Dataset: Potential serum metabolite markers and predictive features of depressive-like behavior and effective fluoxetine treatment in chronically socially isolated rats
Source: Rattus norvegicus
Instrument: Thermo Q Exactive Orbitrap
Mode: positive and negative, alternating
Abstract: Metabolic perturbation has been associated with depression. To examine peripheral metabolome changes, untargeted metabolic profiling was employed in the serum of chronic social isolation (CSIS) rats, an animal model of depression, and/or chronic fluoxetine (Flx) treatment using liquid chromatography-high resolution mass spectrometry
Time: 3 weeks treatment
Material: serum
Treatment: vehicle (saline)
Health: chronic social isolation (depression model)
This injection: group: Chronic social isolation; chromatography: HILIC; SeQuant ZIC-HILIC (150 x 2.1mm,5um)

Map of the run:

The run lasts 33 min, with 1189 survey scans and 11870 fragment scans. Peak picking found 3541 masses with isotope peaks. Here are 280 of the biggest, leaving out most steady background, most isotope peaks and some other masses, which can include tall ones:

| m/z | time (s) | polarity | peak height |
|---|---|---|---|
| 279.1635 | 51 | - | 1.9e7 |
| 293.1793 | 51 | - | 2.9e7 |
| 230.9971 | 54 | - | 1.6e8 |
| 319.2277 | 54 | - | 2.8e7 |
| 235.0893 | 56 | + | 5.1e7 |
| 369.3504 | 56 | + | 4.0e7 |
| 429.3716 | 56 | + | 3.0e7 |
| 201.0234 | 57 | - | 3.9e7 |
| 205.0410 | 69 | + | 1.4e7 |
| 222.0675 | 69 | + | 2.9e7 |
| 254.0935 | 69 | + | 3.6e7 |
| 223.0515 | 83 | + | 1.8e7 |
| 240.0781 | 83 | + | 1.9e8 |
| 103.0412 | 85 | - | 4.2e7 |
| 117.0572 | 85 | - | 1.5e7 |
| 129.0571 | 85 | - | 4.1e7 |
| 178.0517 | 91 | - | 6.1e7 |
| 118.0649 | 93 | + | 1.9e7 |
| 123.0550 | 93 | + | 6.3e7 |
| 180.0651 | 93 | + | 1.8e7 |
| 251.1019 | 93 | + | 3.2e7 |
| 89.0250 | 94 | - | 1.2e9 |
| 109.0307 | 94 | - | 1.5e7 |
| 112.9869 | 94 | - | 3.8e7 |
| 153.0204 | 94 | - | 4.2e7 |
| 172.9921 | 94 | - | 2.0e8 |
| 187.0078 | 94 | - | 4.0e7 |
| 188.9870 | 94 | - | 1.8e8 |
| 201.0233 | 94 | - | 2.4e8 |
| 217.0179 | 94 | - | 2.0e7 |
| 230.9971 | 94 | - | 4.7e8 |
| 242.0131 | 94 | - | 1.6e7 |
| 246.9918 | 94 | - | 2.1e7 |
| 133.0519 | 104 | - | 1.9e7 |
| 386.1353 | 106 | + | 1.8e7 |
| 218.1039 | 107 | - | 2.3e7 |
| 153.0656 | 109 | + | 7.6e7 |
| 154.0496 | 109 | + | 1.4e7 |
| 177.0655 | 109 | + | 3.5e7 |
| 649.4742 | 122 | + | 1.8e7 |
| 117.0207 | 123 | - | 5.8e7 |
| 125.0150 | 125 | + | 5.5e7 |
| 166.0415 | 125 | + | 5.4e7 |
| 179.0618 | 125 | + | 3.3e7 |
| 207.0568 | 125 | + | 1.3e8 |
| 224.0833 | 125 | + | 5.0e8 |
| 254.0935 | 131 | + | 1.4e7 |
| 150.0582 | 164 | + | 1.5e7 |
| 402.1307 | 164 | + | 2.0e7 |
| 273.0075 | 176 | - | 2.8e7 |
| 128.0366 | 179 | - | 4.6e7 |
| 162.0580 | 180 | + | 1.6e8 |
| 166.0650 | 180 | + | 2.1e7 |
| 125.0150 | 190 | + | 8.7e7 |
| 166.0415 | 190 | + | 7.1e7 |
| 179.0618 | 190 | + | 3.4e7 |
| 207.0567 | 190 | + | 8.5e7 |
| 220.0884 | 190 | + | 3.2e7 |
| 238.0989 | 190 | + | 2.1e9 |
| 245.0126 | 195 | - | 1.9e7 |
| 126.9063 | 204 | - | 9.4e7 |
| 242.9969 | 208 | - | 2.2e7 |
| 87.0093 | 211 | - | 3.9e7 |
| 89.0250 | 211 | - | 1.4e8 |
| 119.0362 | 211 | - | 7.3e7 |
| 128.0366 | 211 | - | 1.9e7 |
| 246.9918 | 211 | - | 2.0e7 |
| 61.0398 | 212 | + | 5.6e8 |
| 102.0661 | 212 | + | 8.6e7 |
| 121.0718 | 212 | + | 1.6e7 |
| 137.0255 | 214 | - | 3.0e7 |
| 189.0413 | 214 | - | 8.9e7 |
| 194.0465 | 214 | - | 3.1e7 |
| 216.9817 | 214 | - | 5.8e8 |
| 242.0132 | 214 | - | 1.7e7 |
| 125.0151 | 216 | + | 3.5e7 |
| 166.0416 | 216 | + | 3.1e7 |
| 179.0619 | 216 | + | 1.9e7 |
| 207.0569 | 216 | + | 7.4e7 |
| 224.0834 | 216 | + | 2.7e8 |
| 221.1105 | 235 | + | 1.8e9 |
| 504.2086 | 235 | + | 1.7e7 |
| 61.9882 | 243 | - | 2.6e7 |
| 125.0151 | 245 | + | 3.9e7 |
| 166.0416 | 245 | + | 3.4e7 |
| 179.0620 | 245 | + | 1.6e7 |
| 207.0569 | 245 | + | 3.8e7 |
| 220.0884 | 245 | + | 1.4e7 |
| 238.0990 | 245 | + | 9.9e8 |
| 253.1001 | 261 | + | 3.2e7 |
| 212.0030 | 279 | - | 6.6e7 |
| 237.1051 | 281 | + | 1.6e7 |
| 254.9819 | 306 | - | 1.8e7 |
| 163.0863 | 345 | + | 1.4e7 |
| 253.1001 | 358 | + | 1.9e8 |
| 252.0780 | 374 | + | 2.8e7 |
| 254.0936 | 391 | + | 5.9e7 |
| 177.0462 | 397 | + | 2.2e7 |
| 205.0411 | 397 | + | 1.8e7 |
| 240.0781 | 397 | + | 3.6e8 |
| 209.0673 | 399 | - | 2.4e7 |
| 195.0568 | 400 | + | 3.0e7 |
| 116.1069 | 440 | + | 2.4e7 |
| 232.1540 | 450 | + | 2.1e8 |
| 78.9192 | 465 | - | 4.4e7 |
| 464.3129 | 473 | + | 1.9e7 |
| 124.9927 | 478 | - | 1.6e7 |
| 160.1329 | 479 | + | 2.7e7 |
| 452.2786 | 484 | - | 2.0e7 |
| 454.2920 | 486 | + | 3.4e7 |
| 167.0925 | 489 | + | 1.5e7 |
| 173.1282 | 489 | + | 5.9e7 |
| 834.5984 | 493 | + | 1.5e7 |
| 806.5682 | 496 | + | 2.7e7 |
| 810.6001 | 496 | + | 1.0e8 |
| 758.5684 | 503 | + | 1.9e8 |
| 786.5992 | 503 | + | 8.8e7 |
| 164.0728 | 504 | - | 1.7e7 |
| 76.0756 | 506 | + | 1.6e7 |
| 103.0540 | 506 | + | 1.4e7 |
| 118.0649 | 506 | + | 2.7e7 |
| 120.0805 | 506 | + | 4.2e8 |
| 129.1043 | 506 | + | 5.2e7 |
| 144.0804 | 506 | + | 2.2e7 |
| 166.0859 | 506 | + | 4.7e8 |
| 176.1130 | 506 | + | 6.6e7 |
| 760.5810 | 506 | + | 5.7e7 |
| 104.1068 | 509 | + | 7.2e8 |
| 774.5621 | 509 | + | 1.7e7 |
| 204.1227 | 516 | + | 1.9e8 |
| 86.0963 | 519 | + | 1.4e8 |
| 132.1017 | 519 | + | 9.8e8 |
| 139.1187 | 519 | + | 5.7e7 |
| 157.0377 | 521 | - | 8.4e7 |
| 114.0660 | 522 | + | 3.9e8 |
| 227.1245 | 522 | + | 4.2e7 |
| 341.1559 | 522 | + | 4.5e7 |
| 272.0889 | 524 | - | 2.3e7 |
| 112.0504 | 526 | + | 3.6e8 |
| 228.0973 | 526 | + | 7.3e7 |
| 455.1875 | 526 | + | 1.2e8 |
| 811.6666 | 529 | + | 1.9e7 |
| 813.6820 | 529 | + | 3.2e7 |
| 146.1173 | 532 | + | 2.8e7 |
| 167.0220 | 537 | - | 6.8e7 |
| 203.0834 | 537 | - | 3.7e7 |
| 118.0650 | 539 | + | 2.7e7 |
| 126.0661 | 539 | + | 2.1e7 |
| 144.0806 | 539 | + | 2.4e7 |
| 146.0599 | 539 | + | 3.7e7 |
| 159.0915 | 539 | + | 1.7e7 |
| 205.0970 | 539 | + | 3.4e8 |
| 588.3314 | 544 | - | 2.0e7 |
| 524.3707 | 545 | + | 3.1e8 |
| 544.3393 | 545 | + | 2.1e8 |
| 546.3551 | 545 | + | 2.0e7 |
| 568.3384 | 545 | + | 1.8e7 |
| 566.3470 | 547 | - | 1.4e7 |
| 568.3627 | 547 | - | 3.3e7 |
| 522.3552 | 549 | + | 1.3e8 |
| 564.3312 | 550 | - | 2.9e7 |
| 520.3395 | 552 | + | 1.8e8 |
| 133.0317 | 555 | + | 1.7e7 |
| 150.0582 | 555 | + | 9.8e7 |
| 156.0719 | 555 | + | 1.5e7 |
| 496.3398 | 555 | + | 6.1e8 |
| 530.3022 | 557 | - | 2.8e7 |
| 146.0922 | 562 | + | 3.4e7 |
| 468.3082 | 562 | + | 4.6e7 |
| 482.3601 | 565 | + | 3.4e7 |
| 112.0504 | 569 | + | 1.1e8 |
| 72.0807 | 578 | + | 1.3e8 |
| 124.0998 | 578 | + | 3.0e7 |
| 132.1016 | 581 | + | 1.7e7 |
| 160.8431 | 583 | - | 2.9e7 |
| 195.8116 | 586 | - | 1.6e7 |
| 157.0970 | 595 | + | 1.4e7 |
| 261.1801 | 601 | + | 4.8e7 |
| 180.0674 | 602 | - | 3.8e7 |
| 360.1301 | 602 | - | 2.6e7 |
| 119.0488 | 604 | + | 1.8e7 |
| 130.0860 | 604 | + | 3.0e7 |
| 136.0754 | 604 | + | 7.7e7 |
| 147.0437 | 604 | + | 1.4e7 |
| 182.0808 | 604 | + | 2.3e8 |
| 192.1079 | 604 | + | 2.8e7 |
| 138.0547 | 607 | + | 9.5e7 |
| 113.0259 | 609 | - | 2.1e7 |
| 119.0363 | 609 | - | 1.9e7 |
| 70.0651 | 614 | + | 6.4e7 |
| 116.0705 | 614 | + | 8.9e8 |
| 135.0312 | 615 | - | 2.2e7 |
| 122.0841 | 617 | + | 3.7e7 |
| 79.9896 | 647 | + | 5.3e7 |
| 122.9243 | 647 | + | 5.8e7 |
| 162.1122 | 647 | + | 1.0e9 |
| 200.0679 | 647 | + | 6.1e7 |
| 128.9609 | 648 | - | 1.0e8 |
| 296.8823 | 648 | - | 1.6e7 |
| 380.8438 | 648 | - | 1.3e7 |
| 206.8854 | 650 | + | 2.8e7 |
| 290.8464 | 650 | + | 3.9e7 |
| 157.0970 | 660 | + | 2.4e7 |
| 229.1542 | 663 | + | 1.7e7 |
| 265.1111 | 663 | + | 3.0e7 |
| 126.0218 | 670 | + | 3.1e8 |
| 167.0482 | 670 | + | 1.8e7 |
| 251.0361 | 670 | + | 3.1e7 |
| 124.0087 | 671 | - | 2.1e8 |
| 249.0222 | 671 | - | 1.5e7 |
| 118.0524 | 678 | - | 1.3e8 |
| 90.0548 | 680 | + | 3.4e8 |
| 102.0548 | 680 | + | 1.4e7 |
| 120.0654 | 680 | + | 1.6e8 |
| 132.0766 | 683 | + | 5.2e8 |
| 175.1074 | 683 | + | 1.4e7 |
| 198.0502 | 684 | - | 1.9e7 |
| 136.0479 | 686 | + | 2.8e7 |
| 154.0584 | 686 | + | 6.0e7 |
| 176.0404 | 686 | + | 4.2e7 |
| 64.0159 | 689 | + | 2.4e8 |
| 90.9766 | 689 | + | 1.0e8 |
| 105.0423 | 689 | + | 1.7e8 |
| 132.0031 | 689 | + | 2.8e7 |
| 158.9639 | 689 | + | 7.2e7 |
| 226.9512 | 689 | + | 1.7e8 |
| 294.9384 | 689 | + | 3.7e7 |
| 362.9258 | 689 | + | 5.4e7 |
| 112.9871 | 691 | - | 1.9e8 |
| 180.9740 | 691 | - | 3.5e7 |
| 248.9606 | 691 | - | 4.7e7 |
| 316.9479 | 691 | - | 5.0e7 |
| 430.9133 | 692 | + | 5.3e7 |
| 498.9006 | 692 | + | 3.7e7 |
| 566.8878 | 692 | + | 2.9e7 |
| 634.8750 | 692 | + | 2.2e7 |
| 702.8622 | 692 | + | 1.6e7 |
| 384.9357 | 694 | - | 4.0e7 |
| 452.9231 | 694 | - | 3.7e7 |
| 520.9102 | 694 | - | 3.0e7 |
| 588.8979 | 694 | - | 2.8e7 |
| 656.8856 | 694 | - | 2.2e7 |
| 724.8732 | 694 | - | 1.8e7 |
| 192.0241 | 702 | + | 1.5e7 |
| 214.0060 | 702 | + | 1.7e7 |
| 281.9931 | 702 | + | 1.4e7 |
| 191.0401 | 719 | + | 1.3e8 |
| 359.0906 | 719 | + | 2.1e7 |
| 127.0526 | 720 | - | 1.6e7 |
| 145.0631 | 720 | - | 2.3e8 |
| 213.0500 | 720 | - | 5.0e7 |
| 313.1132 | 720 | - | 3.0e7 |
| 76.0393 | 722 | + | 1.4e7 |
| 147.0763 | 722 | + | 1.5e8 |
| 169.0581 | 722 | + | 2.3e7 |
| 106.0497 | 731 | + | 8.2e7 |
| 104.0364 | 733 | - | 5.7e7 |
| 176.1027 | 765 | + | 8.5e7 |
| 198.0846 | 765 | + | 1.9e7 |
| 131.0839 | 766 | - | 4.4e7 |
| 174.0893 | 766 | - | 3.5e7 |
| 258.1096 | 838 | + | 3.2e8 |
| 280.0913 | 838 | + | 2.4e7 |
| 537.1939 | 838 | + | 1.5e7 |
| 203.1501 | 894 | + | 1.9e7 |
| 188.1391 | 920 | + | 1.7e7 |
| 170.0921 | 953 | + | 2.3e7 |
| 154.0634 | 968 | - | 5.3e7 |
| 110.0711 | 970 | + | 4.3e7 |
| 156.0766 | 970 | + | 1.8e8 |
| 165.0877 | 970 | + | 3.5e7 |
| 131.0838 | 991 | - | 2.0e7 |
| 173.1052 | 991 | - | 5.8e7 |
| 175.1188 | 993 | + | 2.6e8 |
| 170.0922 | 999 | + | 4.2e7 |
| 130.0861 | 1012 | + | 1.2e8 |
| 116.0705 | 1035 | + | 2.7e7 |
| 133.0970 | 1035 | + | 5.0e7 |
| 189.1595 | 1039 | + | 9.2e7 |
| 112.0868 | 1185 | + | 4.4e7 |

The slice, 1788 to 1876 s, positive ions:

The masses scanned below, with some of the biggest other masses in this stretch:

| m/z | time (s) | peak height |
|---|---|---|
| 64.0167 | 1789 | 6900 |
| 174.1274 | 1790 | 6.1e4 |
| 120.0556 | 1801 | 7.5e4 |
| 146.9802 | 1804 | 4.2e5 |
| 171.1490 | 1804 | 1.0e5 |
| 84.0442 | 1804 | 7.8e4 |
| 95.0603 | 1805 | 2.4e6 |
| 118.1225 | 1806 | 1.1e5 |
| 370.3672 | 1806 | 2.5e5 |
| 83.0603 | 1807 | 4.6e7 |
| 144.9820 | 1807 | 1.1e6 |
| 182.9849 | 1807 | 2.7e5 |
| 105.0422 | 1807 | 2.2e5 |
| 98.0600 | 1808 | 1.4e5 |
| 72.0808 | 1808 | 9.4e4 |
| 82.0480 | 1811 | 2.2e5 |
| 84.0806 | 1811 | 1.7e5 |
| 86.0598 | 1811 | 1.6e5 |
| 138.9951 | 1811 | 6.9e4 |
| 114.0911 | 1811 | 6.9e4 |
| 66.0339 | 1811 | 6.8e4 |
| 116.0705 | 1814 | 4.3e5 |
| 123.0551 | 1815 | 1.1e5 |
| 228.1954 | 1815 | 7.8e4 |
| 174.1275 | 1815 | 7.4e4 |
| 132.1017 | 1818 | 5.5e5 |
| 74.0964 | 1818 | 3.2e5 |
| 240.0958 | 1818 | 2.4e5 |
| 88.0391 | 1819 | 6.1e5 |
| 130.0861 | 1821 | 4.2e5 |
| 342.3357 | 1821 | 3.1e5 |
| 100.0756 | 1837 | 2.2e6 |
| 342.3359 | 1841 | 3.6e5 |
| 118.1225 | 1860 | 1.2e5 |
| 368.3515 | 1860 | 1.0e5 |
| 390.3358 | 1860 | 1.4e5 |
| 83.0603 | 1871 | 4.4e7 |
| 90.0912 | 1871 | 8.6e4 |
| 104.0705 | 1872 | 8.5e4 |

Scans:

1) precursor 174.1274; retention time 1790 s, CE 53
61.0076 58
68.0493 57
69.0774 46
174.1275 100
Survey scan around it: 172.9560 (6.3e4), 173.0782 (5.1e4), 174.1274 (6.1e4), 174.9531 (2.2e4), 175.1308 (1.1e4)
Ion formula C12H16N+; adduct and structure open. Confidence 0.94.
Assigned peaks:
68.0493 C4H6N+
174.1275 C12H16N+ (precursor)

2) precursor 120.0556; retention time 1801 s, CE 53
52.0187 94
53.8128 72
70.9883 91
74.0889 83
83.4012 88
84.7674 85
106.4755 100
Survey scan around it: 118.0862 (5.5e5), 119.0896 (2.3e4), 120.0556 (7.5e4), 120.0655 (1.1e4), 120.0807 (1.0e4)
Ion formula probably C6H6N3+. Some main peaks are unassigned, so the spectrum may be mixed.

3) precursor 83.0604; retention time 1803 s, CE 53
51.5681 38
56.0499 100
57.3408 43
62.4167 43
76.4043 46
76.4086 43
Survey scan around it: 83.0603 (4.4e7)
Ion formula C4H7N2+; adduct and structure open. This scan alone may not settle the call. Some main peaks are unassigned, so the spectrum may be mixed.

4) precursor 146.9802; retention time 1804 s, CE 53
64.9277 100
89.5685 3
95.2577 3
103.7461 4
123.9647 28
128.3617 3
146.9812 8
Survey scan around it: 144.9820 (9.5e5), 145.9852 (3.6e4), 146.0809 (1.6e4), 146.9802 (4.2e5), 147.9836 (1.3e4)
Reads as inorganic or metal-containing ion. Confidence 0.80.

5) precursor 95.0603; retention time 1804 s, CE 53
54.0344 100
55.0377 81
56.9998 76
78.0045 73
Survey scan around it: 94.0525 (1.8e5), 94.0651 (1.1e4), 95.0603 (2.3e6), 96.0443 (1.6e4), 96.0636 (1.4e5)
Ion formula probably C5H7N2+. Some main peaks are unassigned, so the spectrum may be mixed.

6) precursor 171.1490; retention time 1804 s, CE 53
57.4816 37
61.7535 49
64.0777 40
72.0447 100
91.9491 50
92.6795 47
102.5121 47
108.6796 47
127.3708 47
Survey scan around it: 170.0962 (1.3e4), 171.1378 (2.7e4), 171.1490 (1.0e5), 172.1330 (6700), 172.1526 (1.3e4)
Ion formula probably C9H19N2O+. Some main peaks are unassigned, so the spectrum may be mixed.

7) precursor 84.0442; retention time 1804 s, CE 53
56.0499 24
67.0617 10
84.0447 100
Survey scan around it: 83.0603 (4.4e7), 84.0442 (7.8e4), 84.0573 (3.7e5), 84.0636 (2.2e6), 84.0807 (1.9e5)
C4H6NO+; most likely C4H5NO as [M+H]+. No structure assigned. This scan alone may not settle the call. Confidence 0.80. The spectrum may be mixed.
Assigned peaks:
56.0499 C3H6N+ (loss of CO)
84.0447 C4H6NO+ (precursor)

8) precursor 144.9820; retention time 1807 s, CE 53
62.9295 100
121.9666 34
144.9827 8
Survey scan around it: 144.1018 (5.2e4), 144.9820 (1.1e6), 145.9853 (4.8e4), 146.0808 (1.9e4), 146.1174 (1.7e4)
Reads as inorganic or metal-containing ion. This scan alone may not settle the call. Confidence 0.78.

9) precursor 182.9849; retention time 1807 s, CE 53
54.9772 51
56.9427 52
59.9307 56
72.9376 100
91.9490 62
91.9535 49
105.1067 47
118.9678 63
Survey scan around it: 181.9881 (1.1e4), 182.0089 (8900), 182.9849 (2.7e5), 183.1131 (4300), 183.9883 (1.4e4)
Reads as inorganic or metal-containing ion. Confidence 0.80.

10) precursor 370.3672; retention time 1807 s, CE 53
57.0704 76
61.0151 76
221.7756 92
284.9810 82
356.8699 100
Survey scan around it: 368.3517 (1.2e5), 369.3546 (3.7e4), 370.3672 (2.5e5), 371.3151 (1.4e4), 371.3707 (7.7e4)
Ion formula C23H48NO2+; adduct and structure open. This scan alone may not settle the call. Some main peaks are unassigned, so the spectrum may be mixed.

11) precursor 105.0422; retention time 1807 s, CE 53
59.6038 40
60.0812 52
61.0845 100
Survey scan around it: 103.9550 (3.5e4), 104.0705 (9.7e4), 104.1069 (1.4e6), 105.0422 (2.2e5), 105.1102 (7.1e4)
Ion formula probably C4H6N2Na+. Another ion of the same compound would help confirm this.

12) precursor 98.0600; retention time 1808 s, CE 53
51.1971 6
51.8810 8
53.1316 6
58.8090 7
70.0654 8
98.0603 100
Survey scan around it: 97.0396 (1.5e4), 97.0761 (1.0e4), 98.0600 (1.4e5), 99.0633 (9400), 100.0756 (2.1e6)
Ion formula C5H8NO+; adduct and structure open. This scan alone may not settle the call.

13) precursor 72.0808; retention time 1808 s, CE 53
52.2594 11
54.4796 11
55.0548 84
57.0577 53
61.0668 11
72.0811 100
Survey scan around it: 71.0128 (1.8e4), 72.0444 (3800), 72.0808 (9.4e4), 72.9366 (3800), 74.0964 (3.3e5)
C4H10N+; most likely C4H9N as [M+H]+. No structure assigned. Confidence 0.90.
Chance of each structure for C4H9N [M+H]+:
Pyrrolidine, C1CCNC1 0.14
N-methylprop-1-en-2-amine, C=C(C)NC 0.04
something else 0.82
Assigned peaks:
55.0548 C4H7+ (loss of NH3)
72.0811 C4H10N+ (precursor)

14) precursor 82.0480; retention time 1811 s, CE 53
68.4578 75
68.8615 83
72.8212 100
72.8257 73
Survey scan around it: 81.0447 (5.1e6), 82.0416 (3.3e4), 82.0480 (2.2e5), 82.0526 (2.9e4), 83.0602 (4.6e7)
Ion formula C4H5N2+; adduct and structure open. The selected precursor is its M+1 isotope peak.

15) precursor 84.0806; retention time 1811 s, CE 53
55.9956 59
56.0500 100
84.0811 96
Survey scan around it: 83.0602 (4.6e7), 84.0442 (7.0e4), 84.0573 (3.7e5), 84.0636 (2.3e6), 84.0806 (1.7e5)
C5H10N+; most likely C5H9N as [M+H]+. No structure assigned. This scan alone may not settle the call. Confidence 0.71. The spectrum may be mixed.
Chance of each structure for C5H9N [M+H]+:
Pentanenitrile, CCCCC#N 0.29
2-Methylbutyronitrile, CCC(C)C#N 0.05
1-methyl-1-azaspiro[2.2]pentane, CN1CC12CC2 0.04
something else 0.62
Assigned peaks:
56.0500 C3H6N+ (loss of C2H4)
84.0811 C5H10N+ (precursor)

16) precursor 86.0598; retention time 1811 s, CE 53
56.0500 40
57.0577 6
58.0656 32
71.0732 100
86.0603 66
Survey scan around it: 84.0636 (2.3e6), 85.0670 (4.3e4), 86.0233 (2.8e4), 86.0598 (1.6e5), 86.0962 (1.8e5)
C4H8NO+; most likely C4H7NO as [M+H]+. No structure assigned. The spectrum may be mixed.

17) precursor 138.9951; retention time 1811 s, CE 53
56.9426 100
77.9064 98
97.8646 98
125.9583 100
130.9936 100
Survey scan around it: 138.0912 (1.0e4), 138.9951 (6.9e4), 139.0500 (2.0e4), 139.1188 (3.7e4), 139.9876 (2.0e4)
Reads as inorganic or metal-containing ion. Confidence 0.65. The spectrum may be mixed.

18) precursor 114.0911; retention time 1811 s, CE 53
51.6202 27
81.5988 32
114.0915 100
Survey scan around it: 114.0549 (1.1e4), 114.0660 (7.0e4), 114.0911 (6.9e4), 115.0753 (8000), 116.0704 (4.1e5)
Ion formula C6H12NO+; adduct and structure open. This scan alone may not settle the call. The spectrum may be mixed.

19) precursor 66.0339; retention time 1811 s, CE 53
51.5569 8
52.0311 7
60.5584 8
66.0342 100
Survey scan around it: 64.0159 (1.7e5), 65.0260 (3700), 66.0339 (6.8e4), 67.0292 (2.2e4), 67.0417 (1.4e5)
Ion formula probably C4H4N+. Another ion of the same compound would help confirm this.

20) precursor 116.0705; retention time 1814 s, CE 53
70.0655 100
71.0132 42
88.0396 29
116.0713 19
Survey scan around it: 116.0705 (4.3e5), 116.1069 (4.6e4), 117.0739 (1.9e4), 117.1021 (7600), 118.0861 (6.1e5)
[M+H]+ of C5H9NO2; best candidate, uncertain: Proline, O=C(O)C1CCCN1. Confidence 0.59. Class: Carboxylic acids and derivatives.
Chance of each structure for C5H9NO2 [M+H]+:
Proline, O=C(O)C1CCCN1 0.59
something else 0.41
Assigned peaks:
70.0655 C4H8N+ (loss of CH2O2)
71.0132 C3H3O2+ (loss of C2H7N)
88.0396 C3H6NO2+ (loss of C2H4)
116.0713 C5H10NO2+ (precursor)

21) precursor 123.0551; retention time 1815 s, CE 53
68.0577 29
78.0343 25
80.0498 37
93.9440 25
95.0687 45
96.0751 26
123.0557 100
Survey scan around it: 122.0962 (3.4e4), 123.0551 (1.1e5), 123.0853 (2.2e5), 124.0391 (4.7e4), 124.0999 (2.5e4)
Ion formula C6H7N2O+; adduct and structure open. The spectrum may be mixed.

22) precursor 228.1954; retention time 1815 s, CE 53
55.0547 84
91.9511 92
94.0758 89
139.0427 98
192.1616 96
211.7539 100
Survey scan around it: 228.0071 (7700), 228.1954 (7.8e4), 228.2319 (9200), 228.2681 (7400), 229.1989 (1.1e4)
Ion formula probably C13H26NO2+. Some main peaks are unassigned, so the spectrum may be mixed.

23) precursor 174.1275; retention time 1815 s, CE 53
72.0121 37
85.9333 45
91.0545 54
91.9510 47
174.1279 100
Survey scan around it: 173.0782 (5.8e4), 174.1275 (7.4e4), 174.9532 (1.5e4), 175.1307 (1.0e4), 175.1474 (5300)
Ion formula C12H16N+; adduct and structure open.

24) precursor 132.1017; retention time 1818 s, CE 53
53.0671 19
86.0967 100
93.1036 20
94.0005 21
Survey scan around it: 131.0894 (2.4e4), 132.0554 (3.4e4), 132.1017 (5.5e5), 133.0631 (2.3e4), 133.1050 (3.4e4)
C6H14NO2+; most likely C6H13NO2 as [M+H]+. No structure assigned. Confidence 0.77. Class: Carboxylic acids and derivatives.
Chance of each structure for C6H13NO2 [M+H]+:
Isoleucine, CCC(C)C(N)C(=O)O 0.29
Leucine, CC(C)CC(N)C(=O)O 0.05
something else 0.66
Assigned peaks:
86.0967 C5H12N+ (loss of CH2O2)

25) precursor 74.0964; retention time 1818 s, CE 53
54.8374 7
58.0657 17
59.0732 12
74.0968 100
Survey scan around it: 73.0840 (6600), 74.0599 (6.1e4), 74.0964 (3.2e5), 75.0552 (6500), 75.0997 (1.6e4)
Ion formula C4H12N+; adduct and structure open. Confidence 1.00. Class: Organonitrogen compounds.
Assigned peaks:
58.0657 C3H8N+ (loss of CH4)
74.0968 C4H12N+ (precursor)

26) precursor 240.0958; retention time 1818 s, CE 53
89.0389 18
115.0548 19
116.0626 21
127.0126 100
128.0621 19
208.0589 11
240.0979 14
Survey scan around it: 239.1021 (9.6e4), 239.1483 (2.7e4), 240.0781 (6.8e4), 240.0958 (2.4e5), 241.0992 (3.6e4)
Ion formula C13H17ClNO+; adduct and structure open. The selected precursor is its M+2 isotope peak.

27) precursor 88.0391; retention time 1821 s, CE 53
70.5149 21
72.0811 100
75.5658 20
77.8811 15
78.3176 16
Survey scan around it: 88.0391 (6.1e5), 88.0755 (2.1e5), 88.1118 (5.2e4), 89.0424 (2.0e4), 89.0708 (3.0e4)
Ion formula probably C3H6NO2+. This scan alone may not settle the call. Some main peaks are unassigned, so the spectrum may be mixed.

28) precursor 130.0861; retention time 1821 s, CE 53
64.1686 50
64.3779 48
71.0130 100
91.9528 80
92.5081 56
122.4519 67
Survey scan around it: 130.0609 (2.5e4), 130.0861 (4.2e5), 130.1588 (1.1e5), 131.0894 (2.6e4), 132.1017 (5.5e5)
Ion formula C6H12NO2+; adduct and structure open. This scan alone may not settle the call. Some main peaks are unassigned, so the spectrum may be mixed.

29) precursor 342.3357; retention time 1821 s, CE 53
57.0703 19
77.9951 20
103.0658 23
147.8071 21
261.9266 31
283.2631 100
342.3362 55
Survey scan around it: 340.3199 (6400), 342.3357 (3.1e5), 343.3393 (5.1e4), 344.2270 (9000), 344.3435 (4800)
Ion formula probably C21H44NO2+. Confidence 0.90.
Assigned peaks:
57.0703 C4H9+
283.2631 C18H35O2+ (loss of C3H9N)
342.3362 C21H44NO2+ (precursor)

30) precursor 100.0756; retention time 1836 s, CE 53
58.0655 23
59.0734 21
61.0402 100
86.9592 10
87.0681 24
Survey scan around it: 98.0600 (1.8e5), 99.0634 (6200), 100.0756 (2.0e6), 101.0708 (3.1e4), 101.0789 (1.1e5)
Ion formula probably C5H10NO+. Some main peaks are unassigned, so the spectrum may be mixed.

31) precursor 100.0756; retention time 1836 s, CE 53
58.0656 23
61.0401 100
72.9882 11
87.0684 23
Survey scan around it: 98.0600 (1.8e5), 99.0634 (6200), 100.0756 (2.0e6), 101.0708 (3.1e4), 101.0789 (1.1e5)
C5H10NO+; most likely C5H9NO as [M+H]+. No structure assigned. Some main peaks are unassigned, so the spectrum may be mixed.

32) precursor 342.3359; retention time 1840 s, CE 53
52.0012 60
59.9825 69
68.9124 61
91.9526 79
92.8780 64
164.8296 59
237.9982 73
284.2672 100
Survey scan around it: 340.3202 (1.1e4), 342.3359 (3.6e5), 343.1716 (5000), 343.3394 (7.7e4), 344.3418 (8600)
Ion formula C21H44NO2+; adduct and structure open. This scan alone may not settle the call. Some main peaks are unassigned, so the spectrum may be mixed.

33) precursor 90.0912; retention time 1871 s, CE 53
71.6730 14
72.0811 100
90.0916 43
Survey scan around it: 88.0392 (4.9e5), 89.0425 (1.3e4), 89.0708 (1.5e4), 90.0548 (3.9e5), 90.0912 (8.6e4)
Likely Dimethylethanolamine, CN(C)CCO (C4H11NO, [M+H]+). Confidence 0.72. Class: Organonitrogen compounds. This scan alone may not settle the call. The spectrum may be mixed.
Chance of each structure for C4H11NO [M+H]+:
Dimethylethanolamine, CN(C)CCO 0.72
something else 0.28
Assigned peaks:
72.0811 C4H10N+ (loss of H2O)
90.0916 C4H12NO+ (precursor)

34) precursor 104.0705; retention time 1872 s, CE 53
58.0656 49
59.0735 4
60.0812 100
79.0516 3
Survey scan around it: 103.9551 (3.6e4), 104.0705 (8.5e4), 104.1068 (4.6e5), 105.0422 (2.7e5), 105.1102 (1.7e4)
C4H10NO2+; most likely C4H9NO2 as [M+H]+. No structure assigned. Confidence 0.74. The spectrum may be mixed.
Assigned peaks:
58.0656 C3H8N+ (loss of CH2O2)
60.0812 C3H10N+ (loss of CO2)

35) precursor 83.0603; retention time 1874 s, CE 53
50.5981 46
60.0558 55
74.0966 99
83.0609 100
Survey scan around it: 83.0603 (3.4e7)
Ion formula C4H7N2+; adduct and structure open. This scan alone may not settle the call. Some main peaks are unassigned, so the spectrum may be mixed.

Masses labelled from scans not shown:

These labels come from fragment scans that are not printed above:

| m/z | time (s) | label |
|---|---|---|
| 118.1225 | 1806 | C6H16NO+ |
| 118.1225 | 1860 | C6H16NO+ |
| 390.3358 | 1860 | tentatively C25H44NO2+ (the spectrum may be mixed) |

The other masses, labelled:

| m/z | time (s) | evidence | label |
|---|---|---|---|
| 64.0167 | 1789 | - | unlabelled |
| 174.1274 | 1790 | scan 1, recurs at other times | C12H16N+ (perhaps background, or a peak's tail) |
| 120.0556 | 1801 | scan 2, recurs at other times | tentatively C6H6N3+ (the spectrum may be mixed) (perhaps background, or a peak's tail) |
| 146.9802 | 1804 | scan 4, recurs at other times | probably an inorganic or metal-containing ion (perhaps background, or a peak's tail) |
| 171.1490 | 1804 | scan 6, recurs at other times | tentatively C9H19N2O+ (the spectrum may be mixed) (perhaps background, or a peak's tail) |
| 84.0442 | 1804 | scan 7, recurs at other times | probably C4H5NO [M+H]+ (the spectrum may be mixed) (perhaps background, or a peak's tail) |
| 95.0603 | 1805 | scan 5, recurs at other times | tentatively C5H7N2+ (the spectrum may be mixed) (perhaps background, or a peak's tail) |
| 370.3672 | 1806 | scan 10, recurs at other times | probably C23H48NO2+ (the spectrum may be mixed) (perhaps background, or a peak's tail) |
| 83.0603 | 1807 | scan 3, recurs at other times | probably C4H7N2+ (the spectrum may be mixed) (perhaps background, or a peak's tail) |
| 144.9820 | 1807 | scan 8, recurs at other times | probably an inorganic or metal-containing ion (perhaps background, or a peak's tail) |
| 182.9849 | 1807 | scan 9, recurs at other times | probably an inorganic or metal-containing ion (perhaps background, or a peak's tail) |
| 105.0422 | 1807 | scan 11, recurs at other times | tentatively C4H6N2Na+ (perhaps background, or a peak's tail) |
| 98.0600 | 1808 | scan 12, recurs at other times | probably C5H8NO+ (perhaps background, or a peak's tail) |
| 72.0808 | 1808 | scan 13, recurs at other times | probably C4H9N [M+H]+ (perhaps background, or a peak's tail) |
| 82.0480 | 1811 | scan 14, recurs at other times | perhaps an isotope peak of C4H5N2+ (perhaps background, or a peak's tail) |
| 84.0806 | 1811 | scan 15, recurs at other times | probably C5H9N [M+H]+ (the spectrum may be mixed) (perhaps background, or a peak's tail) |
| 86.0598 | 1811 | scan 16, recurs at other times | probably C4H7NO [M+H]+ (the spectrum may be mixed) (perhaps background, or a peak's tail) |
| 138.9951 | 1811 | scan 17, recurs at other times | probably an inorganic or metal-containing ion (perhaps background, or a peak's tail) |
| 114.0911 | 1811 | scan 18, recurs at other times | probably C6H12NO+ (the spectrum may be mixed) (perhaps background, or a peak's tail) |
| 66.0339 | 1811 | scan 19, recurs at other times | tentatively C4H4N+ (perhaps background, or a peak's tail) |
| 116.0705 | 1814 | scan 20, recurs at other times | tentatively Proline, C5H9NO2 [M+H]+ (perhaps background, or a peak's tail) |
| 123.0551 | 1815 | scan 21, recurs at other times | probably C6H7N2O+ (the spectrum may be mixed) (perhaps background, or a peak's tail) |
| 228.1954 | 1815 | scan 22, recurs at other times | tentatively C13H26NO2+ (the spectrum may be mixed) (perhaps background, or a peak's tail) |
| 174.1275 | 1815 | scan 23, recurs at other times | probably C12H16N+ (perhaps background, or a peak's tail) |
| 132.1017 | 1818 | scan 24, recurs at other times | probably C6H13NO2 [M+H]+ (perhaps background, or a peak's tail) |
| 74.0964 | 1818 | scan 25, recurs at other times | C4H12N+ (perhaps background, or a peak's tail) |
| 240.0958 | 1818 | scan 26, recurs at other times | perhaps an isotope peak of C13H17ClNO+ (perhaps background, or a peak's tail) |
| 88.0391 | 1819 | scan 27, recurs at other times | tentatively C3H6NO2+ (the spectrum may be mixed) (perhaps background, or a peak's tail) |
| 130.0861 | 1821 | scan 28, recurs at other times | probably C6H12NO2+ (the spectrum may be mixed) (perhaps background, or a peak's tail) |
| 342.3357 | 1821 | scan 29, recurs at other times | tentatively C21H44NO2+ (perhaps background, or a peak's tail) |
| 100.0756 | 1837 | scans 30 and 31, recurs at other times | probably C5H9NO [M+H]+ (the spectrum may be mixed) (perhaps background, or a peak's tail) |
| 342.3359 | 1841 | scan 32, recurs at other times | probably C21H44NO2+ (the spectrum may be mixed) (perhaps background, or a peak's tail) |
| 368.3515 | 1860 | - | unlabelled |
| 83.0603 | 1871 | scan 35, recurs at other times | probably C4H7N2+ (the spectrum may be mixed) (perhaps background, or a peak's tail) |
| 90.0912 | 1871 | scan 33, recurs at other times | likely Dimethylethanolamine, C4H11NO [M+H]+ (the spectrum may be mixed) (perhaps background, or a peak's tail) |
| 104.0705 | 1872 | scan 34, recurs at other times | probably C4H9NO2 [M+H]+ (the spectrum may be mixed) (perhaps background, or a peak's tail) |